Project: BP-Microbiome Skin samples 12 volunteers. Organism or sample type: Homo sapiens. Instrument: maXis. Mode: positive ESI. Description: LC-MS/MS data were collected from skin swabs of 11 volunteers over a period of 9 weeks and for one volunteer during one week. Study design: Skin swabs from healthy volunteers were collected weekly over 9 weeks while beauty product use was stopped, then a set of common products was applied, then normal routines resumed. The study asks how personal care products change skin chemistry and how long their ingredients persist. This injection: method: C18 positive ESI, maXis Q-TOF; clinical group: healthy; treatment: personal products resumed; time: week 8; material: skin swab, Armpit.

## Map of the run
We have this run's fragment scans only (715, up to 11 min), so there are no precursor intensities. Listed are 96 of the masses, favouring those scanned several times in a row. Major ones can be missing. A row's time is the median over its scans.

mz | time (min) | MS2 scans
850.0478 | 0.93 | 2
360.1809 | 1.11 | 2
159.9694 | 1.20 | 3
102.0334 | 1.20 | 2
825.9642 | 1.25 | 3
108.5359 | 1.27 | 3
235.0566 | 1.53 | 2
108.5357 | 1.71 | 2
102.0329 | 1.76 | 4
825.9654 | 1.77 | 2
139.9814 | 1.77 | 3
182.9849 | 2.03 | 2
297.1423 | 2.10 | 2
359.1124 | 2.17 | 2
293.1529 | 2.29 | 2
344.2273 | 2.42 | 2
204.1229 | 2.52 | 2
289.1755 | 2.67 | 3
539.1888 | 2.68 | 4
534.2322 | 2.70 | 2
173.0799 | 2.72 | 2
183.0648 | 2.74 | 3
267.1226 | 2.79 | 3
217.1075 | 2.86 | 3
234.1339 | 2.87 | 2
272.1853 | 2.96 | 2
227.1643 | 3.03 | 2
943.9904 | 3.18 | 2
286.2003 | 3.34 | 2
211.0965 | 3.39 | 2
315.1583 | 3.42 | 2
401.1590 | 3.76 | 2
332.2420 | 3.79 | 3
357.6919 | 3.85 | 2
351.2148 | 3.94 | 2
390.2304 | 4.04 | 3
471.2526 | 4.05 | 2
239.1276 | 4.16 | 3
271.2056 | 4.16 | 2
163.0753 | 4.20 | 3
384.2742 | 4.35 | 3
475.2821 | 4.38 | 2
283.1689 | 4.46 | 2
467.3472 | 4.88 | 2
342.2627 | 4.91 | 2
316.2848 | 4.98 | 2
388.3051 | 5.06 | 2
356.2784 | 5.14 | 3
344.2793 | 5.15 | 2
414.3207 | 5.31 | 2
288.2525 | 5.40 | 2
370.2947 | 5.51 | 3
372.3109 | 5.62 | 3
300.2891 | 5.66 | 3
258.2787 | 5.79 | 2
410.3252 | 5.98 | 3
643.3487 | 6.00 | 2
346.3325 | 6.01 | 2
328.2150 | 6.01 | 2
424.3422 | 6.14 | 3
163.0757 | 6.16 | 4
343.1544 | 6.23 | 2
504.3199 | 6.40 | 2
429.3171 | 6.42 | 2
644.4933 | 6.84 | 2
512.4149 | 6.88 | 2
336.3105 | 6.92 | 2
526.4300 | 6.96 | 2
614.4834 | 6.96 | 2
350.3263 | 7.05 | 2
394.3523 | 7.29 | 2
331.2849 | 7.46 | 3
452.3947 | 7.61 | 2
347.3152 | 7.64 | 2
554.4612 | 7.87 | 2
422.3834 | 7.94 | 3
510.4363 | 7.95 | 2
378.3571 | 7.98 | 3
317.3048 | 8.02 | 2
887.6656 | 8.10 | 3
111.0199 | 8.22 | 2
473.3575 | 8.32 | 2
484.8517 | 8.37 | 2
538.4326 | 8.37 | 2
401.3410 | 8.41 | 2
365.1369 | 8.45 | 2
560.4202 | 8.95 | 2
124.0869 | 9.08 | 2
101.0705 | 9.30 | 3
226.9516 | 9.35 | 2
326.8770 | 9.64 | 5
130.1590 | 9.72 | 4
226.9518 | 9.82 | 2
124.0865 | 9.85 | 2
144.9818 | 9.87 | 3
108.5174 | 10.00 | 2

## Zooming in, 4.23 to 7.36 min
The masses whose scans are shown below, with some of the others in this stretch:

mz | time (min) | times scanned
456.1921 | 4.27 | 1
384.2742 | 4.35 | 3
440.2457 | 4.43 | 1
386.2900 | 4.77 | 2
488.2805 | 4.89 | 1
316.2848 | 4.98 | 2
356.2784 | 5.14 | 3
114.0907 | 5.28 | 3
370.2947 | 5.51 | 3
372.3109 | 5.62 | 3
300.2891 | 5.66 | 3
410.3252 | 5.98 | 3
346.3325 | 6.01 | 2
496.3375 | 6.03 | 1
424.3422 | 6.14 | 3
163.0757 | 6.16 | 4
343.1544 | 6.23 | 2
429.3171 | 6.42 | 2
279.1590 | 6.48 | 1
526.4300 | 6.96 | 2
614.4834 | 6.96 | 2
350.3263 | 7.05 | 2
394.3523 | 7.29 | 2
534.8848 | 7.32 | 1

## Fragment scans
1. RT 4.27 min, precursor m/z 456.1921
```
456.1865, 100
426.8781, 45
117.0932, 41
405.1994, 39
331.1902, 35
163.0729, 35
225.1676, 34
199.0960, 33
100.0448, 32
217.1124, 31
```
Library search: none. No confident formula.

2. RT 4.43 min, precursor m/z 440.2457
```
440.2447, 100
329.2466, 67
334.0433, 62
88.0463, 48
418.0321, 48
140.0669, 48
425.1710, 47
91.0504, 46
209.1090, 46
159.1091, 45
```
Ion C21H39NNaO5S+, likely [M+Na]+ of C21H39NO5S; structure open. Another ion of the same compound would help confirm this. Confidence 0.84.
Peak formulas, by exact mass: 140.0669 C5H11NNaO2+; 329.2466 C20H34NaO2+; 440.2447 C21H39NNaO5S+ (precursor)

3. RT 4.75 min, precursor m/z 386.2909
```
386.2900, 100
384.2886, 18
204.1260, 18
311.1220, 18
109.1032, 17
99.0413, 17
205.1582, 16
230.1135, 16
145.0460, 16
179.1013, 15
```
Ion formula probably C21H40NO5+. A better scan would help confirm this. Much of the strong signal is not assigned to this ion.

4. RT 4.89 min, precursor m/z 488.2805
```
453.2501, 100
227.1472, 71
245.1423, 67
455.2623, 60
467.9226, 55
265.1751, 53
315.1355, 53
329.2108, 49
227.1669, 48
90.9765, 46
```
Ion formula probably C26H43KNO5+. Another ion of the same compound would help confirm this. Much of the strong signal is not assigned to this ion.

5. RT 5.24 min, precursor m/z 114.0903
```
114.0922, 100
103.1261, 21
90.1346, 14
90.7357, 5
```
The ion is C6H12NO+. A better scan would help confirm this.

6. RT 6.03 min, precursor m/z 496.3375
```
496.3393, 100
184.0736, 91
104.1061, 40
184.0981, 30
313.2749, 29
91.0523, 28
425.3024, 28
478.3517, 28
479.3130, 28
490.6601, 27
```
Fragments are those of a lysophosphatidylcholine. Mass fits LPC 16:0, C24H50NO7P, as [M+H]+.
Peak formulas, by exact mass: 104.1061 C5H14NO+; 184.0736 C5H15NO4P+; 184.0981 C9H14NO3+; 313.2749 C19H37O3+; 425.3024 C21H46O6P+; 479.3130 C24H48O7P+; 496.3393 C24H51NO7P+ (precursor)

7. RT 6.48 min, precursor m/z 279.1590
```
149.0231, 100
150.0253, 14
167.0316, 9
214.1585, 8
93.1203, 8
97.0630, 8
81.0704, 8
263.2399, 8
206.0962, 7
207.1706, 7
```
Ion C16H23O4+, likely [M+H]+ of C16H22O4; structure open. Confidence 0.95. Likely class: Benzene and substituted derivatives.
Peak formulas, by exact mass: 81.0704 C6H9+; 149.0231 C8H5O3+
Ranked candidates for C16H22O4 [M+H]+: Dibutyl phthalate, CCCCOC(=O)c1ccccc1C(=O)OCCCC: 0.15; 2-O-butan-2-yl 1-O-butyl benzene-1,2-dicarboxylate, CCCCOC(=O)c1ccccc1C(=O)OC(C)CC: 0.06; Diisobutyl phthalate, CC(C)COC(=O)c1ccccc1C(=O)OCC(C)C: 0.04; Dibutyl terephthalate, CCCCOC(=O)c1ccc(C(=O)OCCCC)cc1: 0.03; Octyl hydrogen phthalate, CCCCCCCCOC(=O)c1ccccc1C(=O)O: 0.03; something else: 0.69

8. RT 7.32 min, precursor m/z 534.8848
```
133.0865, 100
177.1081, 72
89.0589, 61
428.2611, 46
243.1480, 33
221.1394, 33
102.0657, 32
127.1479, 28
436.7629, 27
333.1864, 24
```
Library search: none. No confident formula. Small ions: 127.1479 C9H19+, 89.0589 C4H9O2+. Possible markers: 89.0589 (polyethylene glycol unit).

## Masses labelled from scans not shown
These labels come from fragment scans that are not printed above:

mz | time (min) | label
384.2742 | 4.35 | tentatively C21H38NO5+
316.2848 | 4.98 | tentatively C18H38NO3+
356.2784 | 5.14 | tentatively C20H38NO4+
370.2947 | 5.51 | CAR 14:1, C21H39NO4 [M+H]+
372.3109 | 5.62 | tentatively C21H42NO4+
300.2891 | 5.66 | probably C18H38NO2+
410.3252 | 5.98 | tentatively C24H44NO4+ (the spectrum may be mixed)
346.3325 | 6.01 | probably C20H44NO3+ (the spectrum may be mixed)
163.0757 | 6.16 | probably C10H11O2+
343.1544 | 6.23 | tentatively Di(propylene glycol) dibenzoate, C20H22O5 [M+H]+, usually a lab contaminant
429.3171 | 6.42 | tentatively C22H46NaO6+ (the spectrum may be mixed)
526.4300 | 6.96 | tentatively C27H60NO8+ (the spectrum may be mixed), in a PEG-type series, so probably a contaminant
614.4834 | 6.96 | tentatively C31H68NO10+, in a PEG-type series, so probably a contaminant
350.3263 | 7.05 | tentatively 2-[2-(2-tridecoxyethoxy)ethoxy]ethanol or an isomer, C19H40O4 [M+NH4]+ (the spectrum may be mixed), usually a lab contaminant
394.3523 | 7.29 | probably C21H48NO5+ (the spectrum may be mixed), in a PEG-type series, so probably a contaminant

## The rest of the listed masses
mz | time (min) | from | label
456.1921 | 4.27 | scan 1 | unknown
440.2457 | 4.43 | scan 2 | probably C21H39NO5S [M+Na]+
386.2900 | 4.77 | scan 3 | tentatively C21H40NO5+ (the spectrum may be mixed)
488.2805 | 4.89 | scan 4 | tentatively C26H43KNO5+ (the spectrum may be mixed)
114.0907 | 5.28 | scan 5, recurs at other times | probably C6H12NO+ (perhaps background, or a peak's tail)
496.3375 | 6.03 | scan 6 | LPC 16:0, C24H50NO7P [M+H]+
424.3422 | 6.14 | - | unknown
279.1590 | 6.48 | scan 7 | probably C16H22O4 [M+H]+
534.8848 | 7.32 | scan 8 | unknown